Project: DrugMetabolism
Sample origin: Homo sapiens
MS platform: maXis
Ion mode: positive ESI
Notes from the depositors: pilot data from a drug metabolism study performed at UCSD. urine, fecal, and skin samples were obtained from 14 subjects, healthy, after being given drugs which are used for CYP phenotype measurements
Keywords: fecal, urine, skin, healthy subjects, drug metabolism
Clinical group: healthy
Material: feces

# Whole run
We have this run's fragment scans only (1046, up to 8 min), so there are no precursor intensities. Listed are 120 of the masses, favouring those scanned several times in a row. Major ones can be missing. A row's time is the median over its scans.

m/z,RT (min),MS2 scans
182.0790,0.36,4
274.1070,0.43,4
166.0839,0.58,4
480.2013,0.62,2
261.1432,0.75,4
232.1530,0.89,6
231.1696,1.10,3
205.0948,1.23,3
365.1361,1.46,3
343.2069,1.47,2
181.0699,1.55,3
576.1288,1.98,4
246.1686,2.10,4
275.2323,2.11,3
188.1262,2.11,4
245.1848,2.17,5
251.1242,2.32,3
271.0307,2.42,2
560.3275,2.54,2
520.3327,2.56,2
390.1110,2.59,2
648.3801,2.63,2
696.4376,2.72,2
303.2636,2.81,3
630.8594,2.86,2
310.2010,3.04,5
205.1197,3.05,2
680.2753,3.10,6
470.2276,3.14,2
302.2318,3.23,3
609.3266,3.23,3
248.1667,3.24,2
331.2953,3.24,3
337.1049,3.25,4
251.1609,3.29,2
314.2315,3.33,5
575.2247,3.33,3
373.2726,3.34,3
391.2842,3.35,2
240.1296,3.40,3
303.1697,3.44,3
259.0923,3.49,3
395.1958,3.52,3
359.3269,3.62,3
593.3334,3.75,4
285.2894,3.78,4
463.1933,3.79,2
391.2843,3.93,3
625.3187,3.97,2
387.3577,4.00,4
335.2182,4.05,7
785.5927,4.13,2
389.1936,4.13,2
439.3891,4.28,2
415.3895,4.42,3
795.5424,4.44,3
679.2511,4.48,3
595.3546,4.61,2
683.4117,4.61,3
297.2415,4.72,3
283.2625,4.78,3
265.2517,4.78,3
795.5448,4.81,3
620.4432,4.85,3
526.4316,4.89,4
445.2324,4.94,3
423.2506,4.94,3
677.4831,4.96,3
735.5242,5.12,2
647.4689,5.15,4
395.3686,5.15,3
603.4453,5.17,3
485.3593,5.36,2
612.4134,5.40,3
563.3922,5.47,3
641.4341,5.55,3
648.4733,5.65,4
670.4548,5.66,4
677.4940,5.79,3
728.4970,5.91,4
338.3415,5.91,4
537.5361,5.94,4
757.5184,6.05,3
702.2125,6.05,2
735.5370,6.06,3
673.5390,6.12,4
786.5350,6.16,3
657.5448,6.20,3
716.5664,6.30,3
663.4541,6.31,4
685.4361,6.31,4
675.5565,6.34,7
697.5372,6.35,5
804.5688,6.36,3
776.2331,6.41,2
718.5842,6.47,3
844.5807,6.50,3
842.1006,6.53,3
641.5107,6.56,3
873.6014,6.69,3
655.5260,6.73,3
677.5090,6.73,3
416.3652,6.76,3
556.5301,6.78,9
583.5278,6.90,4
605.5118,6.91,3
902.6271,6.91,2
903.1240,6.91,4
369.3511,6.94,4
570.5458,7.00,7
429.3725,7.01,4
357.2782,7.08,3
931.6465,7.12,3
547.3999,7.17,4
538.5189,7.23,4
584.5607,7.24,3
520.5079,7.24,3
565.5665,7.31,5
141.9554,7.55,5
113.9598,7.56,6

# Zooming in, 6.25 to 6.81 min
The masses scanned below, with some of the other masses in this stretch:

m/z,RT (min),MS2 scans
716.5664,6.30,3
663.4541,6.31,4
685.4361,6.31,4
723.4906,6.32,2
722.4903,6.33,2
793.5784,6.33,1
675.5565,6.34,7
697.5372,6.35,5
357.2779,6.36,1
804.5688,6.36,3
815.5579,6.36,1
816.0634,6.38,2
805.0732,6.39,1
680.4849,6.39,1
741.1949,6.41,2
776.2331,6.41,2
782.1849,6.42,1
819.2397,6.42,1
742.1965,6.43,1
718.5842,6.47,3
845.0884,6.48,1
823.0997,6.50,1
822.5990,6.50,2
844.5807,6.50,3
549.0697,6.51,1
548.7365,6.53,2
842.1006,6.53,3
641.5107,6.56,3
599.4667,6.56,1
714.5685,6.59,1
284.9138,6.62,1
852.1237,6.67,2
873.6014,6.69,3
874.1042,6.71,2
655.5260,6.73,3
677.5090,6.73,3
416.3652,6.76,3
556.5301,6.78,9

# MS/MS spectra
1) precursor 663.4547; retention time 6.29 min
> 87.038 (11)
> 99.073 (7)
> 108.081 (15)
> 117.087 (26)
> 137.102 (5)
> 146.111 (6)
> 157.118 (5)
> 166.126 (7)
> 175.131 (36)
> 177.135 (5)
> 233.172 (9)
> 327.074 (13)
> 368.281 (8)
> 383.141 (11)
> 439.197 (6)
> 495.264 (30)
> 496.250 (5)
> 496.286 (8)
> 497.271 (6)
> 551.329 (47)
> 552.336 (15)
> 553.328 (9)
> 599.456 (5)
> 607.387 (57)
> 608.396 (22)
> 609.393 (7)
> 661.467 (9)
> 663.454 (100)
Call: [M+H]+ of C42H63O4P; a weak lead is Tris(2,4-di-tert-butylphenyl)phosphate, CC(C)(C)c1ccc(OP(=O)(Oc2ccc(C(C)(C)C)cc2C(C)(C)C)Oc2ccc(C(C)(C)C)cc2C(C)(C)C)c(C(C)(C)C)c1 or something close to it. Estimated probability 0.58.
Structure candidates for C42H63O4P [M+H]+, most likely first:
- Tris(2,4-di-tert-butylphenyl)phosphate, CC(C)(C)c1ccc(OP(=O)(Oc2ccc(C(C)(C)C)cc2C(C)(C)C)Oc2ccc(C(C)(C)C)cc2C(C)(C)C)c(C(C)(C)C)c1, p=45%
- tris(2,6-ditert-butylphenyl) phosphate, CC(C)(C)c1cccc(C(C)(C)C)c1OP(=O)(Oc1c(C(C)(C)C)cccc1C(C)(C)C)Oc1c(C(C)(C)C)cccc1C(C)(C)C, p=6%
- tris(2,5-ditert-butylphenyl) phosphate, CC(C)(C)c1ccc(C(C)(C)C)c(OP(=O)(Oc2cc(C(C)(C)C)ccc2C(C)(C)C)Oc2cc(C(C)(C)C)ccc2C(C)(C)C)c1, p=3%
- not listed, p=46%
Peaks:
- 327.074 = C18H16O4P+
- 383.141 = C22H24O4P+
- 439.197 = C26H32O4P+
- 495.264 = C30H40O4P+
- 551.329 = C34H48O4P+
- 607.387 = C38H56O4P+
- 663.454 = C42H64O4P+ (precursor)

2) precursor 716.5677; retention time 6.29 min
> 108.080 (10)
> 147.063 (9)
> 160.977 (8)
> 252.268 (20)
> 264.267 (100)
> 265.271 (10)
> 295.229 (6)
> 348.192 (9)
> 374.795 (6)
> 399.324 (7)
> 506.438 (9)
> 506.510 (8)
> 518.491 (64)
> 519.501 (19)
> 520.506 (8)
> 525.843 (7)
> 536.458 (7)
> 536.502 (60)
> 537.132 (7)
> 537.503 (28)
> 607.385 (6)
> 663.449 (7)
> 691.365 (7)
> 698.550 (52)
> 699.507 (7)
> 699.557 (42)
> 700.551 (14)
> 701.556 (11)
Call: Likely formula C40H77NO9 ([M+H]+, ion C40H78NO9+). Estimated probability 0.99.
Peaks:
- 108.080 = C7H10N+
- 147.063 = C6H11O4+
- 252.268 = C17H34N+
- 264.267 = C18H34N+
- 506.438 = C28H60NO6+
- 518.491 = C34H64NO2+
- 536.502 = C34H66NO3+
- 537.503 = C38H65O+
- 698.550 = C40H76NO8+

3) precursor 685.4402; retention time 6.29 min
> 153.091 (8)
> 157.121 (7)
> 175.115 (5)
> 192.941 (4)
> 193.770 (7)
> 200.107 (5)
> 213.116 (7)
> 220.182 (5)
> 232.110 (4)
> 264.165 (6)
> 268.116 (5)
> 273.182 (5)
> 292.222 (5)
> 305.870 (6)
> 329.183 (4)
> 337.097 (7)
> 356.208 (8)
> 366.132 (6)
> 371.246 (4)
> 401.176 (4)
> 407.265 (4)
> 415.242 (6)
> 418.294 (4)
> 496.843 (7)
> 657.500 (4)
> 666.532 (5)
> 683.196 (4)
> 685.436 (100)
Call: Elutes with scan 1, and together they fit one molecule, C42H63O4P, as [M+H]+ there and [M+Na]+ here. That would make the ion C42H63NaO4P+.

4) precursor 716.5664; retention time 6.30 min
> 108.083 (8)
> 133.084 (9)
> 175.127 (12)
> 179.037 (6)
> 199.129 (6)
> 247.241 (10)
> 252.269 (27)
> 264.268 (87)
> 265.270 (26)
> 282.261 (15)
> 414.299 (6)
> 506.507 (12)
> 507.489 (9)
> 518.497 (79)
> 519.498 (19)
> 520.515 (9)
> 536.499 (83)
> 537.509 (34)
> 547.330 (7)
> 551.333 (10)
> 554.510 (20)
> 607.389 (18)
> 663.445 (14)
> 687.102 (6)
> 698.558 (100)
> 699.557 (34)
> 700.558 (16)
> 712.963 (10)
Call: Likely formula C40H77NO9 ([M+H]+, ion C40H78NO9+). Estimated probability 0.91.
Peaks:
- 247.241 = C18H31+
- 252.269 = C17H34N+
- 264.268 = C18H34N+
- 507.489 = C37H63+
- 536.499 = C34H66NO3+
- 554.510 = C34H68NO4+
- 698.558 = C40H76NO8+

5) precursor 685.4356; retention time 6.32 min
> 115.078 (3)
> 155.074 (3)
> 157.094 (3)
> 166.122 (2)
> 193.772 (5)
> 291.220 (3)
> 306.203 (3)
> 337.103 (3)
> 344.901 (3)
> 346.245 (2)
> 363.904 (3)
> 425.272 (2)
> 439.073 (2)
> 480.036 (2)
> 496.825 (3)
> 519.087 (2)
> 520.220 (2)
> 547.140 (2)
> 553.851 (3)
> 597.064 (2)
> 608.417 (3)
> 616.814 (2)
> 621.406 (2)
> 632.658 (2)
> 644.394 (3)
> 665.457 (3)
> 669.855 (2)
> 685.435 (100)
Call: Appears at about the same time as scan 1, and together they fit one molecule, C42H63O4P, as [M+H]+ there and [M+Na]+ here. The ion is then C42H63NaO4P+.

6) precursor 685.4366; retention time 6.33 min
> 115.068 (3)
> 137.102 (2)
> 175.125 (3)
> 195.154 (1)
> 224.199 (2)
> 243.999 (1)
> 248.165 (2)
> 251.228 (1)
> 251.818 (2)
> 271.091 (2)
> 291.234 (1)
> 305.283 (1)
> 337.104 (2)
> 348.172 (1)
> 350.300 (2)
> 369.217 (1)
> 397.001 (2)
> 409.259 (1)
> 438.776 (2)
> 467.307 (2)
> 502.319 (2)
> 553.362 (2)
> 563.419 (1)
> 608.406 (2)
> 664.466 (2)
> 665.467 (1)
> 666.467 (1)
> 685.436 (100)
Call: Appears at about the same time as scan 1, and together they fit one molecule, C42H63O4P, as [M+H]+ there and [M+Na]+ here. That would make the ion C42H63NaO4P+.

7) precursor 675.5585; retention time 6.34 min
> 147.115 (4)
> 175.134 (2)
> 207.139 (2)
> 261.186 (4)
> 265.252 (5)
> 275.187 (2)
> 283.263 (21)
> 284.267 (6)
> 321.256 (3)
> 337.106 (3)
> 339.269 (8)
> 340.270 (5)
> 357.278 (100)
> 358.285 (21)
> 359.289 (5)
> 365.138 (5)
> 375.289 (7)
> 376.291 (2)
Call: Likely formula C42H74O6 ([M+H]+, ion C42H75O6+). Estimated probability 0.86.
Structure candidates for C42H74O6 [M+H]+, most likely first:
- CCCCCCC(O)CCCCCCCCCCC(=O)OC1CCC2(C)C(CCC3C2CC(O)C2(C)C(C(C)CCC(=O)O)CCC32)C1 (in silico), p=8%
- CCCCCCC(O)CCCCCCCCCCC(=O)OC1CCC2(C)C(C1)CC(O)C1C2CCC2(C)C(C(C)CCC(=O)O)CCC12 (in silico), p=6%
- not listed, p=86%
Peaks:
- 265.252 = C18H33O+
- 283.263 = C18H35O2+
- 339.269 = C24H35O+
- 357.278 = C24H37O2+
- 375.289 = C24H39O3+

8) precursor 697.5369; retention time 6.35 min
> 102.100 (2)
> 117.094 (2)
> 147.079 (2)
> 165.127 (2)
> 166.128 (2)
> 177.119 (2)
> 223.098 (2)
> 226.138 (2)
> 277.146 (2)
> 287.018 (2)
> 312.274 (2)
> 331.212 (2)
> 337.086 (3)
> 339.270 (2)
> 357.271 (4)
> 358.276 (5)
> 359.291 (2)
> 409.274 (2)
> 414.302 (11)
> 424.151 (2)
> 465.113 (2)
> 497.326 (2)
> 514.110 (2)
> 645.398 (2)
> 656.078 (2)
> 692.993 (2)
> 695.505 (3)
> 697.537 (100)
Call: Comes out with scan 7, and together they fit one molecule, C42H74O6, as [M+H]+ there and [M+Na]+ here. The ion is then C42H74NaO6+.

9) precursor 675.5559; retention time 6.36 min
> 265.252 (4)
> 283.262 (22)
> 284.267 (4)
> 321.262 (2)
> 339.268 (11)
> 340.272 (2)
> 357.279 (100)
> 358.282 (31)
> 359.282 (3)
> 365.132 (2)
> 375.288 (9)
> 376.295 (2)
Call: Likely formula C42H74O6 ([M+H]+, ion C42H75O6+). Estimated probability 0.88.
Structure candidates for C42H74O6 [M+H]+, most likely first:
- CCCCCCC(O)CCCCCCCCCCC(=O)OC1CCC2(C)C(CCC3C2CC(O)C2(C)C(C(C)CCC(=O)O)CCC32)C1 (in silico), p=8%
- CCCCCCC(O)CCCCCCCCCCC(=O)OC1CCC2(C)C(C1)CC(O)C1C2CCC2(C)C(C(C)CCC(=O)O)CCC12 (in silico), p=6%
- not listed, p=86%
Peaks:
- 265.252 = C18H33O+
- 283.262 = C18H35O2+
- 339.268 = C24H35O+
- 357.279 = C24H37O2+
- 375.288 = C24H39O3+

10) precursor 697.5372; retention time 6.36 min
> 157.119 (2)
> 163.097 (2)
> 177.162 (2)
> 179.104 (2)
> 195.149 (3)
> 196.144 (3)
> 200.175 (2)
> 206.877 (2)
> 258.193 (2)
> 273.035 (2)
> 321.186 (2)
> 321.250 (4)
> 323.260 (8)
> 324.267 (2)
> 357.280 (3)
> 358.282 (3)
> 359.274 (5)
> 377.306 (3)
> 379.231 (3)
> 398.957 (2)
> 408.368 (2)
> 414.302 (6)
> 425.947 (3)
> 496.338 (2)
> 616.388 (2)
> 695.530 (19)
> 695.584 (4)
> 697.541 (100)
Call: Appears at about the same time as scan 7, and together they fit one molecule, C42H74O6, as [M+H]+ there and [M+Na]+ here. That would make the ion C42H74NaO6+.

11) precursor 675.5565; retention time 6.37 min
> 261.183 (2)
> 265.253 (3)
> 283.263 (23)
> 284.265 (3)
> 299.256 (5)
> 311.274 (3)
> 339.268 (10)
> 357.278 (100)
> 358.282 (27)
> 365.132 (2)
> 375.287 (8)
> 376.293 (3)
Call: Likely formula C42H74O6 ([M+H]+, ion C42H75O6+). Estimated probability 0.88.
Structure candidates for C42H74O6 [M+H]+, most likely first:
- CCCCCCC(O)CCCCCCCCCCC(=O)OC1CCC2(C)C(CCC3C2CC(O)C2(C)C(C(C)CCC(=O)O)CCC32)C1 (in silico), p=8%
- CCCCCCC(O)CCCCCCCCCCC(=O)OC1CCC2(C)C(C1)CC(O)C1C2CCC2(C)C(C(C)CCC(=O)O)CCC12 (in silico), p=6%
- not listed, p=86%
Peaks:
- 283.263 = C18H35O2+
- 299.256 = C18H35O3+
- 339.268 = C24H35O+
- 357.278 = C24H37O2+
- 375.287 = C24H39O3+

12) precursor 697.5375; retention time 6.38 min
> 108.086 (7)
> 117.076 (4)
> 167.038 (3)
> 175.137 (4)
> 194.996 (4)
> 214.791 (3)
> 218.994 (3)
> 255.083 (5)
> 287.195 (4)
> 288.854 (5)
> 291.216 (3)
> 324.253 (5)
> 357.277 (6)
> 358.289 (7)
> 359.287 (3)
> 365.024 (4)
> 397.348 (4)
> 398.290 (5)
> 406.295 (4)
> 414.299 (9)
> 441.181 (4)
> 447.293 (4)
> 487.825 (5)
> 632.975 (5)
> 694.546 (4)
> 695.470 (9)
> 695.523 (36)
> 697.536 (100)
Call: Comes out with scan 7, and together they fit one molecule, C42H74O6, as [M+H]+ there and [M+Na]+ here. That would make the ion C42H74NaO6+.

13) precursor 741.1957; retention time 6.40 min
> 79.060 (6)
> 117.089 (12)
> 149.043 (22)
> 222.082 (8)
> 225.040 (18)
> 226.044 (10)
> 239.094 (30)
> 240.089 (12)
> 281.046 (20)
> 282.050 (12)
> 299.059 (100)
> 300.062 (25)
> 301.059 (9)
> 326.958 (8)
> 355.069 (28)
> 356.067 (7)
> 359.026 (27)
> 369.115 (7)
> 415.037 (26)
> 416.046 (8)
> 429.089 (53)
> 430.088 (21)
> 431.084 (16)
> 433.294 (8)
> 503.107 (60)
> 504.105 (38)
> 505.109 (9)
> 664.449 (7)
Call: Likely siloxane background ion. Estimated probability 0.95.

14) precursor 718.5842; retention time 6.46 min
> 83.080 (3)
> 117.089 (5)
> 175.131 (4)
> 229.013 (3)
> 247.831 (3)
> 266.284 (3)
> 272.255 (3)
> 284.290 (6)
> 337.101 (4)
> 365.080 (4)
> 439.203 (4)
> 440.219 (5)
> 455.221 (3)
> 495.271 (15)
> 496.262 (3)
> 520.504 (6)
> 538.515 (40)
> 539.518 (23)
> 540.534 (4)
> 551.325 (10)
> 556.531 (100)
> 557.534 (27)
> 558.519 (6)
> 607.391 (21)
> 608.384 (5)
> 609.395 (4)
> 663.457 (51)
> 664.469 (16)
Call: Likely the lipid HexCer 34:0;O3 (C40H79NO9, [M+H]+). Estimated probability 0.86.
Peaks:
- 117.089 = C6H13O2+
- 175.131 = C9H19O3+
- 520.504 = C34H66NO2+
- 538.515 = C34H68NO3+
- 539.518 = C38H67O+
- 556.531 = C34H70NO4+
- 558.519 = C37H68NO2+

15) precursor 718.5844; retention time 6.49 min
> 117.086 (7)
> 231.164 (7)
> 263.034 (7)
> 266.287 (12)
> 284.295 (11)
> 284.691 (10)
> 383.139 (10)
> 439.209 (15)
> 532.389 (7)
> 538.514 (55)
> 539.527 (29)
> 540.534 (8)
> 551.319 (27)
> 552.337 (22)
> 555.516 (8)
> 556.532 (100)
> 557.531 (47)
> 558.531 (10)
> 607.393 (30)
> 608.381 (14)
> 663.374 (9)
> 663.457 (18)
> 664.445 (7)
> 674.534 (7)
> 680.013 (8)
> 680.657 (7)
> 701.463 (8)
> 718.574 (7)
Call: Tentative composition C40H80NO9+. Estimated probability 0.55.
Peaks:
- 284.295 = C18H38NO+
- 538.514 = C34H68NO3+
- 540.534 = C34H70NO3+
- 555.516 = C38H67O2+
- 556.532 = C34H70NO4+
- 557.531 = C38H69O2+
- 718.574 = C40H80NO9+ (precursor)

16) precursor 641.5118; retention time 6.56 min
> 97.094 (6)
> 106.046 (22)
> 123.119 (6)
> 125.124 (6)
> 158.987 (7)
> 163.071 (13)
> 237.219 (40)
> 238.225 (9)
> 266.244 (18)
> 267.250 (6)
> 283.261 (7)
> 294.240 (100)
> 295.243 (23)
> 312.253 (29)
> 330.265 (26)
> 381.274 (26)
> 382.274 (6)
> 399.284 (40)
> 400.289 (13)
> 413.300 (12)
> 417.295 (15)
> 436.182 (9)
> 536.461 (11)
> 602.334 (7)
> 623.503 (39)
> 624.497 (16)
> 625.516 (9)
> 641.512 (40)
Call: Likely formula C36H68N2O7 ([M+H]+, ion C36H69N2O7+). Estimated probability 0.95.
Structure candidates for C36H68N2O7 [M+H]+, most likely first:
- Topostin D (D640), CCCCCCCCCCCCCC(CC(=O)NCC(=O)NC(CO)C(=O)O)OC(=O)CCCCCCCCCCCC(C)C, p=14%
- CC(C)CCCCCCCCCCCC(=O)OC(CCCCCCCCCCC(C)C)CC(=O)NCC(=O)NC(CO)C(=O)O, p=14%
- NAGlySer 15:0/16:0, CCCCCCCCCCCCCCC(=O)OC(CCCCCCCC)CCCCCCC(=O)NCC(=O)NC(CO)C(=O)O, p=4%
- not listed, p=68%
Peaks:
- 163.071 = C5H11N2O4+
- 237.219 = C16H29O+
- 283.261 = C18H35O2+
- 294.240 = C18H32NO2+
- 312.253 = C18H34NO3+
- 381.274 = C21H37N2O4+
- 399.284 = C21H39N2O5+
- 413.300 = C22H41N2O5+
- 417.295 = C21H41N2O6+
- 536.461 = C33H62NO4+
- 641.512 = C36H69N2O7+ (precursor)

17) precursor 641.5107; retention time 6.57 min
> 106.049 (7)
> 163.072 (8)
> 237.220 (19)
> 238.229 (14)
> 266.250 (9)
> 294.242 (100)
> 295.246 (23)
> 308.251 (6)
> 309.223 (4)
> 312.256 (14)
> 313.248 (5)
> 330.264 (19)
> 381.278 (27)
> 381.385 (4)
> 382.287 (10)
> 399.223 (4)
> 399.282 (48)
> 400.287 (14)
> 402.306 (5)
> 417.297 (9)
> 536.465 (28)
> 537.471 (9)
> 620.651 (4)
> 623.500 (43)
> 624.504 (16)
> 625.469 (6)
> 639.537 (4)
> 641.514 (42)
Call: Likely formula C36H68N2O7 ([M+H]+, ion C36H69N2O7+). Estimated probability 0.97.
Structure candidates for C36H68N2O7 [M+H]+, most likely first:
- Topostin D (D640), CCCCCCCCCCCCCC(CC(=O)NCC(=O)NC(CO)C(=O)O)OC(=O)CCCCCCCCCCCC(C)C, p=14%
- CC(C)CCCCCCCCCCCC(=O)OC(CCCCCCCCCCC(C)C)CC(=O)NCC(=O)NC(CO)C(=O)O, p=14%
- NAGlySer 15:0/16:0, CCCCCCCCCCCCCCC(=O)OC(CCCCCCCC)CCCCCCC(=O)NCC(=O)NC(CO)C(=O)O, p=4%
- not listed, p=68%
Peaks:
- 106.049 = C3H8NO3+
- 237.220 = C16H29O+
- 294.242 = C18H32NO2+
- 330.264 = C18H36NO4+
- 381.385 = C24H49N2O+
- 399.282 = C21H39N2O5+
- 417.297 = C21H41N2O6+
- 536.465 = C33H62NO4+
- 623.500 = C36H67N2O6+
- 641.514 = C36H69N2O7+ (precursor)

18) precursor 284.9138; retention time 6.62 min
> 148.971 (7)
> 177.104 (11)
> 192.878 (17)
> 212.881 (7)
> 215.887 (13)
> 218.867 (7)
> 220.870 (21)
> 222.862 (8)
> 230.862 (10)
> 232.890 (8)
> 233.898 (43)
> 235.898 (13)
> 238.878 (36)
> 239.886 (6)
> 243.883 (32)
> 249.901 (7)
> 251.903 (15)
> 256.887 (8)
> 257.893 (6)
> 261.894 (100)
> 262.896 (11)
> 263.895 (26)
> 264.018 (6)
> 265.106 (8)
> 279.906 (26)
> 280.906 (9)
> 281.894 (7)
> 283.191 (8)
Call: Likely inorganic or metal-containing ion. A better scan would help confirm this. Estimated probability 0.78.

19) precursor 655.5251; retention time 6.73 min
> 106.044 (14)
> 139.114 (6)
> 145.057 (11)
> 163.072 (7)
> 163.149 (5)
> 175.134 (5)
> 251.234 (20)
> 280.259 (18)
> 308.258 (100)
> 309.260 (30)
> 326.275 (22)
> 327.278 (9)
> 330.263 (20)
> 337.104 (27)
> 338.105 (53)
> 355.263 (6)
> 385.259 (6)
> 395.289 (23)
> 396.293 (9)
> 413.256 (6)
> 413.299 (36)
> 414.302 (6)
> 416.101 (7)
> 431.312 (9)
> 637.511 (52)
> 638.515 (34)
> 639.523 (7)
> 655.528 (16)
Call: Likely formula C37H70N2O7 ([M+H]+, ion C37H71N2O7+). Estimated probability 0.93.
Structure candidates for C37H70N2O7 [M+H]+, most likely first:
- CC(C)CCCCCCCCCCCC(=O)OC(CCCCCCCCCCCC(C)C)CC(=O)NCC(=O)NC(CO)C(=O)O, p=21%
- NAGlySer 15:0/17:0, CCCCCCCCCCCCCCC(=O)OC(CCCCCCCC)CCCCCCCC(=O)NCC(=O)NC(CO)C(=O)O, p=7%
- not listed, p=72%
Peaks:
- 163.072 = C5H11N2O4+
- 163.149 = C12H19+
- 175.134 = C9H19O3+
- 251.234 = C17H31O+
- 308.258 = C19H34NO2+
- 330.263 = C18H36NO4+
- 355.263 = C24H35O2+
- 385.259 = C21H37O6+
- 395.289 = C22H39N2O4+
- 413.256 = C22H37O7+
- 413.299 = C22H41N2O5+
- 431.312 = C22H43N2O6+
- 637.511 = C37H69N2O6+
- 655.528 = C37H71N2O7+ (precursor)

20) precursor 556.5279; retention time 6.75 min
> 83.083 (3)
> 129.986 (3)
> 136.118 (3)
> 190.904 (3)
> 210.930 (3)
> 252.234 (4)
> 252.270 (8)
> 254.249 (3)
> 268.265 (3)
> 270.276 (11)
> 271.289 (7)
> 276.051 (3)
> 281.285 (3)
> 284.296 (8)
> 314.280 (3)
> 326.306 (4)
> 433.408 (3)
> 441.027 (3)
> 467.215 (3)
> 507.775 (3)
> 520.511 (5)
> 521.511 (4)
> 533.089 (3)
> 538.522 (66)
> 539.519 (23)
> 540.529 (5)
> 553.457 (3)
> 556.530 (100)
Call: Likely formula C34H69NO4 ([M+H]+, ion C34H70NO4+). Estimated probability 0.81.
Peaks:
- 252.234 = C16H30NO+
- 252.270 = C17H34N+
- 254.249 = C16H32NO+
- 268.265 = C17H34NO+
- 270.276 = C17H36NO+
- 281.285 = C19H37O+
- 284.296 = C18H38NO+
- 326.306 = C20H40NO2+
- 520.511 = C34H66NO2+
- 538.522 = C34H68NO3+
- 556.530 = C34H70NO4+ (precursor)

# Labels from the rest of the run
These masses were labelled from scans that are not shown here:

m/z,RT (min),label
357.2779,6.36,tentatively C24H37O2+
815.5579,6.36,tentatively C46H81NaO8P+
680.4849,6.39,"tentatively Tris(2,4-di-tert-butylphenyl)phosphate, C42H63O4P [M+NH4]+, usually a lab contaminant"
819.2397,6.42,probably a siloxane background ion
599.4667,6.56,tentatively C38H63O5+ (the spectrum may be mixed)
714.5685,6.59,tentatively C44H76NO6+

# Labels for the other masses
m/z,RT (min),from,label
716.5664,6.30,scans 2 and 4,probably C40H77NO9 [M+H]+
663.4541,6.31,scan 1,"tentatively Tris(2,4-di-tert-butylphenyl)phosphate or an isomer, C42H63O4P [M+H]+, usually a lab contaminant"
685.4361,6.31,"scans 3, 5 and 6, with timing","probably [M+Na]+ of the molecule that gives 663.4541 (tentatively Tris(2,4-di-tert-butylphenyl)phosphate or an isomer), usually a lab contaminant"
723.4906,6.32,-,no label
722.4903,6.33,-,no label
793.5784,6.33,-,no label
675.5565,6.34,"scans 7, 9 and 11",probably C42H74O6 [M+H]+
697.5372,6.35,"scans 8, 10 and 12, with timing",probably [M+Na]+ of the molecule that gives 675.5565 (C42H74O6)
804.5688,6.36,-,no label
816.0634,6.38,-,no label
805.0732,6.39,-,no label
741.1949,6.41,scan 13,probably a siloxane background ion
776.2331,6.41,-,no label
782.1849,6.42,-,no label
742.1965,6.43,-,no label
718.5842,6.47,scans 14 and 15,"likely HexCer 34:0;O3, C40H79NO9 [M+H]+"
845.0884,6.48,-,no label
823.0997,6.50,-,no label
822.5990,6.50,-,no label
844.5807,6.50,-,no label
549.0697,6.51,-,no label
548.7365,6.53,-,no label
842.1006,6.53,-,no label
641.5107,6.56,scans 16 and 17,probably C36H68N2O7 [M+H]+
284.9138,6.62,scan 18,probably an inorganic or metal-containing ion
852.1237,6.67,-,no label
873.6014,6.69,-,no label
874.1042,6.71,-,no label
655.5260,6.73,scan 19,probably C37H70N2O7 [M+H]+
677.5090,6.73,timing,probably [M+Na]+ of the molecule that gives 655.5260 (C37H70N2O7)
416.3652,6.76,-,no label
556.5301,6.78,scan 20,probably C34H69NO4 [M+H]+

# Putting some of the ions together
- At 6.31 min, 2 masses probably come from one molecule, tentatively Tris(2,4-di-tert-butylphenyl)phosphate or an isomer (C42H63O4P), usually a lab contaminant: 663.4541 [M+H]+ and 685.4361 [M+Na]+.
- At 6.34 min, 2 masses probably come from one molecule, C42H74O6: 675.5565 [M+H]+ and 697.5372 [M+Na]+.
- At 6.73 min, 2 masses probably come from one molecule, C37H70N2O7: 655.5260 [M+H]+ and 677.5090 [M+Na]+.